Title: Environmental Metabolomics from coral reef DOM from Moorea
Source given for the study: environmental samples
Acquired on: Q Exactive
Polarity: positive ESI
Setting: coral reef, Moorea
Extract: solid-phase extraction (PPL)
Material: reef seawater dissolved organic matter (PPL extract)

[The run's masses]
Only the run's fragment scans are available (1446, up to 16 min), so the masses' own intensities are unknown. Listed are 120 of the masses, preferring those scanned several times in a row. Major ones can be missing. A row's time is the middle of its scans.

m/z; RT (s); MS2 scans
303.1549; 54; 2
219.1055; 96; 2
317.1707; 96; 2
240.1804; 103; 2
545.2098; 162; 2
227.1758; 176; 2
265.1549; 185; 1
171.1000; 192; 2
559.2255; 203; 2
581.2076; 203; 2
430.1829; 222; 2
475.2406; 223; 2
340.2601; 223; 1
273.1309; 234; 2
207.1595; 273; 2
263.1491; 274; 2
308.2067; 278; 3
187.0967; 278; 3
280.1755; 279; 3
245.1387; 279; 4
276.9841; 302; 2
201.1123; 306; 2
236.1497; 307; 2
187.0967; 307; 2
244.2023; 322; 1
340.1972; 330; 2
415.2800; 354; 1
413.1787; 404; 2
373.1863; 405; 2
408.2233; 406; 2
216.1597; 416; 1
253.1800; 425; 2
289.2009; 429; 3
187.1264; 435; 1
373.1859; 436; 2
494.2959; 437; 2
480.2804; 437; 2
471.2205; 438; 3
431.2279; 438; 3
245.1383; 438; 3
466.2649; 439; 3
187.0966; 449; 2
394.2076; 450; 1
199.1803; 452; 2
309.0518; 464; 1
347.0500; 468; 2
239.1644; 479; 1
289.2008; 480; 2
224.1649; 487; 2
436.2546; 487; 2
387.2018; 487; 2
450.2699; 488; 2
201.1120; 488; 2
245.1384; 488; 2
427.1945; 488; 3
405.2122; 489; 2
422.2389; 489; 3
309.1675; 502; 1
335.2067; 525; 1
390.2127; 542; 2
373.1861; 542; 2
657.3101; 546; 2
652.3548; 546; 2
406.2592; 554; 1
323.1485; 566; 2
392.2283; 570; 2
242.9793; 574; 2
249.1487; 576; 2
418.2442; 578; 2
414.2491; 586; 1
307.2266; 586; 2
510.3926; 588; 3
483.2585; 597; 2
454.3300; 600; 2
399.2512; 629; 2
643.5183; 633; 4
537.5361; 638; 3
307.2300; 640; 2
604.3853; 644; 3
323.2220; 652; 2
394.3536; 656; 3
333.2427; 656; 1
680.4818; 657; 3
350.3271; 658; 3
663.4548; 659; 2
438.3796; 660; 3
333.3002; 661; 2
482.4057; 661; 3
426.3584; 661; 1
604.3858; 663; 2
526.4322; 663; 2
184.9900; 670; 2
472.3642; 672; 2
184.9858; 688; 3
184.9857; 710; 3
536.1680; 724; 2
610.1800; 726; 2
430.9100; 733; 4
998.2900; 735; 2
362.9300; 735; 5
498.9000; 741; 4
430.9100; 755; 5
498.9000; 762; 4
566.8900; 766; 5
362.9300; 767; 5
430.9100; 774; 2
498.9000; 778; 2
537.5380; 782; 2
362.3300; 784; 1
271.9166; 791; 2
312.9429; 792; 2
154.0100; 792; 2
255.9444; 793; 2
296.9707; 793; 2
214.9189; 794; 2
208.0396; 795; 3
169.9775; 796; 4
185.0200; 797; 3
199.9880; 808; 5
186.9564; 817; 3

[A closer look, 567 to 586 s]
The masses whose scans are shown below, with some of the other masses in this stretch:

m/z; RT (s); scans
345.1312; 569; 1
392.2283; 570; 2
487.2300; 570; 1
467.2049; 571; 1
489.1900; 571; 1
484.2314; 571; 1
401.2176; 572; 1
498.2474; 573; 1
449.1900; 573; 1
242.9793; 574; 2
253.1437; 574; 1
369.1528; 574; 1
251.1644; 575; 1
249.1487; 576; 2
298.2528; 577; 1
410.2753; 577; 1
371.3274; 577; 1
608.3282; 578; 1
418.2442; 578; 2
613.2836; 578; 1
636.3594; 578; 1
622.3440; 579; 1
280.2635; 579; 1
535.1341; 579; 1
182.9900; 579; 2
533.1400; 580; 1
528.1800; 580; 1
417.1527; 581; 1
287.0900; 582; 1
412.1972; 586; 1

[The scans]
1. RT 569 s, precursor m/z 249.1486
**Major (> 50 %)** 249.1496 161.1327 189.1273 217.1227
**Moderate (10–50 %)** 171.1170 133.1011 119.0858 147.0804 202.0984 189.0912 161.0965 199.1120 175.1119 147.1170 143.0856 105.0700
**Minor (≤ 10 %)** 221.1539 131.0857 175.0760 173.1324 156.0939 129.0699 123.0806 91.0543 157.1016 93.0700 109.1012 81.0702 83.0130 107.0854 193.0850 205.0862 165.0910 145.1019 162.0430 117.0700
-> Ion formula C15H21O3+; adduct and structure open. Estimated probability 1.00.
Peak formulas, by exact mass: 249.1496 = C15H21O3+ precursor; 221.1539 = C14H21O2+; 217.1227 = C14H17O2+; 205.0862 = C12H13O3+; 202.0984 = C13H14O2+•; 199.1120 = C14H15O+; 189.1273 = C13H17O+; 189.0912 = C12H13O2+; 175.1119 = C12H15O+; 175.0760 = C11H11O2+; 173.1324 = C13H17+; 171.1170 = C13H15+; 165.0910 = C10H13O2+; 161.1327 = C12H17+; 161.0965 = C11H13O+; 157.1016 = C12H13+; 156.0939 = C12H12+•; 147.1170 = C11H15+; 147.0804 = C10H11O+; 145.1019 = C11H13+; 143.0856 = C11H11+; 133.1011 = C10H13+; 131.0857 = C10H11+; 129.0699 = C10H9+; 123.0806 = C8H11O+; 119.0858 = C9H11+; 117.0700 = C9H9+; 109.1012 = C8H13+; 107.0854 = C8H11+; 105.0700 = C8H9+; 93.0700 = C7H9+; 91.0543 = C7H7+; 83.0130 = C4H3O2+; 81.0702 = C6H9+

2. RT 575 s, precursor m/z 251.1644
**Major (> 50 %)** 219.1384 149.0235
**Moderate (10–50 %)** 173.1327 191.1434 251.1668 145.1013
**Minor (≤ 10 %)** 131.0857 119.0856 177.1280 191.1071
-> C15H23O3+; most likely C15H22O3 as [M+H]+. No structure assigned. Estimated probability 0.92.
Structure candidates for C15H22O3 [M+H]+, most likely first: C=C1C2CCC(C)(C)C1CCC(=O)C2C(=O)OC (0.06); 3-(2-adamantyl)-2-(methoxymethyl)prop-2-enoic acid, COCC(=CC1C2CC3CC(C2)CC1C3)C(=O)O (0.04); not listed (0.90)
Peak formulas, by exact mass: 251.1668 = C15H23O3+ precursor; 219.1384 = C14H19O2+; 191.1434 = C13H19O+; 173.1327 = C13H17+; 145.1013 = C11H13+; 131.0857 = C10H11+

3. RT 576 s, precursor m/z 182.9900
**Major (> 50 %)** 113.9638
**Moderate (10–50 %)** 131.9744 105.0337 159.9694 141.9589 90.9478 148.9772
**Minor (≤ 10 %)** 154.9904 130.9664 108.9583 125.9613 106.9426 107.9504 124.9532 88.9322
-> Reads as inorganic or metal-containing ion. Estimated probability 0.80.

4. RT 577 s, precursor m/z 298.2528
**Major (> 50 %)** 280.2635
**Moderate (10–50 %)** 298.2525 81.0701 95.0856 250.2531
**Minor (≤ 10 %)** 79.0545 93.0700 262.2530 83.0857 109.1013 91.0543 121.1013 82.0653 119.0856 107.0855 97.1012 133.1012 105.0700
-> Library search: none. No confident formula. Small ions: 121.1013 C9H13+, 109.1013 C8H13+, 95.0856 C7H11+, 93.0700 C7H9+, 91.0543 C7H7+, 83.0857 C6H11+, 81.0701 C6H9+, 79.0545 C6H7+.

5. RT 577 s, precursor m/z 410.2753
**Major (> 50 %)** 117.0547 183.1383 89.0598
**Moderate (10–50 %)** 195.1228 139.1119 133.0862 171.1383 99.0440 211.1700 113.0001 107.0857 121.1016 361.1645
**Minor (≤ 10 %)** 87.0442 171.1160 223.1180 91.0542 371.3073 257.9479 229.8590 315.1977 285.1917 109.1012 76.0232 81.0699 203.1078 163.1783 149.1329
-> C19H40NO8+; most likely C19H36O8 as [M+NH4]+. No structure assigned. Estimated probability 0.83.
Peak formulas, by exact mass: 223.1180 = C9H19O6+; 211.1700 = C13H23O2+; 203.1078 = C13H15O2+; 195.1228 = C8H19O5+; 183.1383 = C11H19O2+; 171.1383 = C10H19O2+; 149.1329 = C11H17+; 139.1119 = C9H15O+; 133.0862 = C6H13O3+; 121.1016 = C9H13+; 117.0547 = C5H9O3+; 109.1012 = C8H13+; 107.0857 = C8H11+; 99.0440 = C5H7O2+; 91.0542 = C7H7+; 89.0598 = C4H9O2+; 87.0442 = C4H7O2+; 81.0699 = C6H9+

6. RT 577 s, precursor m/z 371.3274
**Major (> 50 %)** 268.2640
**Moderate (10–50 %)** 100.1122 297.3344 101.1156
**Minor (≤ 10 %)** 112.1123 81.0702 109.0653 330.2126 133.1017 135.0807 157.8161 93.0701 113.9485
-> Tentative composition C21H43N2O3+. Estimated probability 0.64.
Peak formulas, by exact mass: 268.2640 = C17H34NO+; 135.0807 = C9H11O+; 133.1017 = C10H13+; 112.1123 = C7H14N+; 109.0653 = C7H9O+; 100.1122 = C6H14N+; 93.0701 = C7H9+; 81.0702 = C6H9+

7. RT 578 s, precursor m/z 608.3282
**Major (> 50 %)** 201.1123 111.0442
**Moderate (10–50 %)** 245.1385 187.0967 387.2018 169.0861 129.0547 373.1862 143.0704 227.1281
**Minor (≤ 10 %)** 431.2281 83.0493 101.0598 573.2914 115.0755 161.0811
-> C28H50NO13+; most likely C28H46O13 as [M+NH4]+. No structure assigned. Estimated probability 0.99.
Peak formulas, by exact mass: 573.2914 = C28H45O12+; 431.2281 = C21H35O9+; 387.2018 = C19H31O8+; 373.1862 = C18H29O8+; 245.1385 = C12H21O5+; 227.1281 = C12H19O4+; 201.1123 = C10H17O4+; 187.0967 = C9H15O4+; 169.0861 = C9H13O3+; 161.0811 = C7H13O4+; 143.0704 = C7H11O3+; 129.0547 = C6H9O3+; 115.0755 = C6H11O2+; 111.0442 = C6H7O2+; 101.0598 = C5H9O2+; 83.0493 = C5H7O+

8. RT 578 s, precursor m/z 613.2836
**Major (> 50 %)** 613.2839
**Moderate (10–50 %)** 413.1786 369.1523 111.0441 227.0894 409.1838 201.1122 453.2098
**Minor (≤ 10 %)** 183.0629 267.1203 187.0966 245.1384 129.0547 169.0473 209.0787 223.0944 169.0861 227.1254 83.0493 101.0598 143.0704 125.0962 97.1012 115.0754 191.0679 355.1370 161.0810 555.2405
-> Appears at about the same time as scan 7, and the two masses fit one molecule, C28H46O13, as [M+NH4]+ there and [M+Na]+ here. That would make the ion C28H46NaO13+.
Peak formulas, by exact mass: 613.2839 = C28H46NaO13+ precursor; 453.2098 = C21H34NaO9+; 413.1786 = C18H30NaO9+; 409.1838 = C19H30NaO8+; 369.1523 = C16H26NaO8+; 355.1370 = C15H24NaO8+; 267.1203 = C12H20NaO5+; 245.1384 = C12H21O5+; 227.1254 = C10H20NaO4+; 227.0894 = C9H16NaO5+; 223.0944 = C10H16NaO4+; 209.0787 = C9H14NaO4+; 201.1122 = C10H17O4+; 191.0679 = C9H12NaO3+; 187.0966 = C9H15O4+; 183.0629 = C7H12NaO4+; 169.0861 = C9H13O3+; 169.0473 = C6H10NaO4+; 143.0704 = C7H11O3+; 129.0547 = C6H9O3+; 125.0962 = C8H13O+; 115.0754 = C6H11O2+; 111.0441 = C6H7O2+; 101.0598 = C5H9O2+; 97.1012 = C7H13+; 83.0493 = C5H7O+

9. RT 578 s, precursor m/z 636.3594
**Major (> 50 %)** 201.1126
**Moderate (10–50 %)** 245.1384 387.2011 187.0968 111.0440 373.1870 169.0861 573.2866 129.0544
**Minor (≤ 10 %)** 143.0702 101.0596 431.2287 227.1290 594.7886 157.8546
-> C30H54NO13+; most likely C30H50O13 as [M+NH4]+. No structure assigned. This scan alone may not settle the call. Estimated probability 0.88.
Peak formulas, by exact mass: 431.2287 = C21H35O9+; 387.2011 = C19H31O8+; 373.1870 = C18H29O8+; 245.1384 = C12H21O5+; 227.1290 = C12H19O4+; 201.1126 = C10H17O4+; 187.0968 = C9H15O4+; 169.0861 = C9H13O3+; 143.0702 = C7H11O3+; 129.0544 = C6H9O3+; 111.0440 = C6H7O2+; 101.0596 = C5H9O2+

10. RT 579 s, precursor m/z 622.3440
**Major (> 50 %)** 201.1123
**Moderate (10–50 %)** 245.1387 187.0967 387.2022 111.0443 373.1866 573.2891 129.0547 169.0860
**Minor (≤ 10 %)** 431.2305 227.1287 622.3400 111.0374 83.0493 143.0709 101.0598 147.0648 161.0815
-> C29H52NO13+; most likely C29H48O13 as [M+NH4]+. No structure assigned. Estimated probability 0.94.
Peak formulas, by exact mass: 622.3400 = C29H52NO13+ precursor; 573.2891 = C28H45O12+; 387.2022 = C19H31O8+; 373.1866 = C18H29O8+; 245.1387 = C12H21O5+; 227.1287 = C12H19O4+; 201.1123 = C10H17O4+; 187.0967 = C9H15O4+; 169.0860 = C9H13O3+; 129.0547 = C6H9O3+; 111.0443 = C6H7O2+; 83.0493 = C5H7O+

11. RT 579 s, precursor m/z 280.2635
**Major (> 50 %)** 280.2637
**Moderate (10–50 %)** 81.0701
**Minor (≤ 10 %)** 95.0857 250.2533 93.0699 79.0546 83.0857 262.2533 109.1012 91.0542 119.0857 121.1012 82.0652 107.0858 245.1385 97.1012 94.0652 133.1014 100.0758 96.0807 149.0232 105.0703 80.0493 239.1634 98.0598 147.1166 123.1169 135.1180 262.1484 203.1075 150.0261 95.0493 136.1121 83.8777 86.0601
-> Ion formula C18H34NO+; adduct and structure open. Estimated probability 0.98.
Peak formulas, by exact mass: 280.2637 = C18H34NO+ precursor; 262.2533 = C18H32N+; 250.2533 = C17H32N+; 147.1166 = C11H15+; 136.1121 = C9H14N+; 135.1180 = C10H15+; 133.1014 = C10H13+; 123.1169 = C9H15+; 121.1012 = C9H13+; 119.0857 = C9H11+; 109.1012 = C8H13+; 107.0858 = C8H11+; 105.0703 = C8H9+; 100.0758 = C5H10NO+; 98.0598 = C5H8NO+; 97.1012 = C7H13+; 96.0807 = C6H10N+; 95.0857 = C7H11+; 95.0493 = C6H7O+; 94.0652 = C6H8N+; 93.0699 = C7H9+; 91.0542 = C7H7+; 86.0601 = C4H8NO+; 83.0857 = C6H11+; 82.0652 = C5H8N+; 81.0701 = C6H9+; 80.0493 = C5H6N+; 79.0546 = C6H7+

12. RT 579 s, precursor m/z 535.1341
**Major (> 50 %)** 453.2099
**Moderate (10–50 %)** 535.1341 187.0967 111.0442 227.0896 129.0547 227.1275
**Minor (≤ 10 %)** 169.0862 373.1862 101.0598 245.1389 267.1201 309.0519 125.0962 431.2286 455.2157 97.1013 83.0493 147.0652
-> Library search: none. No confident formula. Small ions: 129.0547 C6H9O3+, 125.0962 C8H13O+, 111.0442 C6H7O2+, 101.0598 C5H9O2+.

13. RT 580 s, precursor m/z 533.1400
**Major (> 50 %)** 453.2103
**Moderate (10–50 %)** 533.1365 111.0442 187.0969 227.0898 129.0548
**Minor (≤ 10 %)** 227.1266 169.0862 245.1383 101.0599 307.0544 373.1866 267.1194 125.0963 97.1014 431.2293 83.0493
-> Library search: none. No confident formula. Small ions: 129.0548 C6H9O3+, 125.0963 C8H13O+, 111.0442 C6H7O2+, 101.0599 C5H9O2+.

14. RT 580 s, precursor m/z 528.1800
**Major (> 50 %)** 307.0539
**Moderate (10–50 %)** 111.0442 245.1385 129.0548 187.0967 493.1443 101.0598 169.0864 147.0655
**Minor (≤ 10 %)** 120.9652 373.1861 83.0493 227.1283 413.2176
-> C21H39BrNO9+; most likely C21H35BrO9 as [M+NH4]+. No structure assigned. Estimated probability 0.85.
Peak formulas, by exact mass: 493.1443 = C21H34BrO8+; 373.1861 = C18H29O8+; 307.0539 = C12H20BrO4+; 245.1385 = C12H21O5+; 227.1283 = C12H19O4+; 187.0967 = C9H15O4+; 169.0864 = C9H13O3+; 147.0655 = C6H11O4+; 129.0548 = C6H9O3+; 120.9652 = C3H6Br+; 111.0442 = C6H7O2+; 101.0598 = C5H9O2+; 83.0493 = C5H7O+

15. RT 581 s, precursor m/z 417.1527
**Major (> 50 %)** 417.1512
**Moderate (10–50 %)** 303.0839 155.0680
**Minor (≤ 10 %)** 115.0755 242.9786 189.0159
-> C20H26NaO8+; most likely C20H26O8 as [M+Na]+. No structure assigned. Estimated probability 0.98.
Structure candidates for C20H26O8 [M+Na]+, most likely first: 6-[2-(5-carboxypentoxycarbonyl)benzoyl]oxyhexanoic acid, O=C(O)CCCCCOC(=O)c1ccccc1C(=O)OCCCCCC(=O)O (0.23); bis(2-hydroxyhexanoyl) benzene-1,2-dicarboxylate, CCCCC(O)C(=O)OC(=O)c1ccccc1C(=O)OC(=O)C(O)CCCC (0.03); CC(C)(C)C(OC(=O)c1ccccc1C(=O)OC(C(=O)O)C(C)(C)C)C(=O)O (0.03); not listed (0.71)
Peak formulas, by exact mass: 417.1512 = C20H26NaO8+ precursor; 303.0839 = C14H16NaO6+; 189.0159 = C8H6NaO4+; 155.0680 = C6H12NaO3+; 115.0755 = C6H11O2+

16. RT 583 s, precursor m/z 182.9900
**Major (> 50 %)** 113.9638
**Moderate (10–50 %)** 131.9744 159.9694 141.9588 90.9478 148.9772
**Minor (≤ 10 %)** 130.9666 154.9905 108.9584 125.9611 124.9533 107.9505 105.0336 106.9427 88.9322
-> Reads as inorganic or metal-containing ion. Estimated probability 0.80.

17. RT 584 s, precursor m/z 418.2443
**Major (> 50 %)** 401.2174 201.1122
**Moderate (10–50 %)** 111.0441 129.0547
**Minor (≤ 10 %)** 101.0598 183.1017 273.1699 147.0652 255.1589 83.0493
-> Ion formula C20H36NO8+; adduct and structure open. Estimated probability 1.00. Likely class: Carboxylic acids and derivatives.
Peak formulas, by exact mass: 401.2174 = C20H33O8+; 273.1699 = C14H25O5+; 255.1589 = C14H23O4+; 201.1122 = C10H17O4+; 183.1017 = C10H15O3+; 147.0652 = C6H11O4+; 129.0547 = C6H9O3+; 111.0441 = C6H7O2+; 101.0598 = C5H9O2+; 83.0493 = C5H7O+

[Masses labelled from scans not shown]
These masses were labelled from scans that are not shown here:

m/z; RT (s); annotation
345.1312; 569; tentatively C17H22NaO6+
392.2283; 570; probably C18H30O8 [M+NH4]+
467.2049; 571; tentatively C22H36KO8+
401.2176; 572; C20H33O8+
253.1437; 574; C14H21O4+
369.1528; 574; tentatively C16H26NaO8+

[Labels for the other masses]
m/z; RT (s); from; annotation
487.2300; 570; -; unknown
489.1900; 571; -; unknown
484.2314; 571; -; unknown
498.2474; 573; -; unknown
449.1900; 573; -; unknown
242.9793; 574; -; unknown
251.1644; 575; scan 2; probably C15H22O3 [M+H]+
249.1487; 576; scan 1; C15H21O3+
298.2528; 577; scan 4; unknown
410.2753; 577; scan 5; probably C19H36O8 [M+NH4]+
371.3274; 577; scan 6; tentatively C21H43N2O3+
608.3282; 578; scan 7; probably C28H46O13 [M+NH4]+
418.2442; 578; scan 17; C20H36NO8+
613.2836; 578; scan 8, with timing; probably [M+Na]+ of the molecule that gives 608.3282 (C28H46O13)
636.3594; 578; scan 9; probably C30H50O13 [M+NH4]+
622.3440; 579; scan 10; probably C29H48O13 [M+NH4]+
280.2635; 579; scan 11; C18H34NO+
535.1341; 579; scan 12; unknown
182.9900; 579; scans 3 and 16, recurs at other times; probably an inorganic or metal-containing ion (perhaps background, or a peak's tail)
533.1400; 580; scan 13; unknown
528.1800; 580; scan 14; probably C21H35BrO9 [M+NH4]+
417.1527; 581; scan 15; probably C20H26O8 [M+Na]+
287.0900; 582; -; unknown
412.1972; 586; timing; probably [M+NH4]+ of the molecule that gives 417.1527 (C20H26O8)

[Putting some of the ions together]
- At 578 s, 2 masses probably come from one molecule, C28H46O13: 608.3282 [M+NH4]+ and 613.2836 [M+Na]+.
- At 581 s, 2 masses probably come from one molecule, C20H26O8: 417.1527 [M+Na]+ and 412.1972 [M+NH4]+.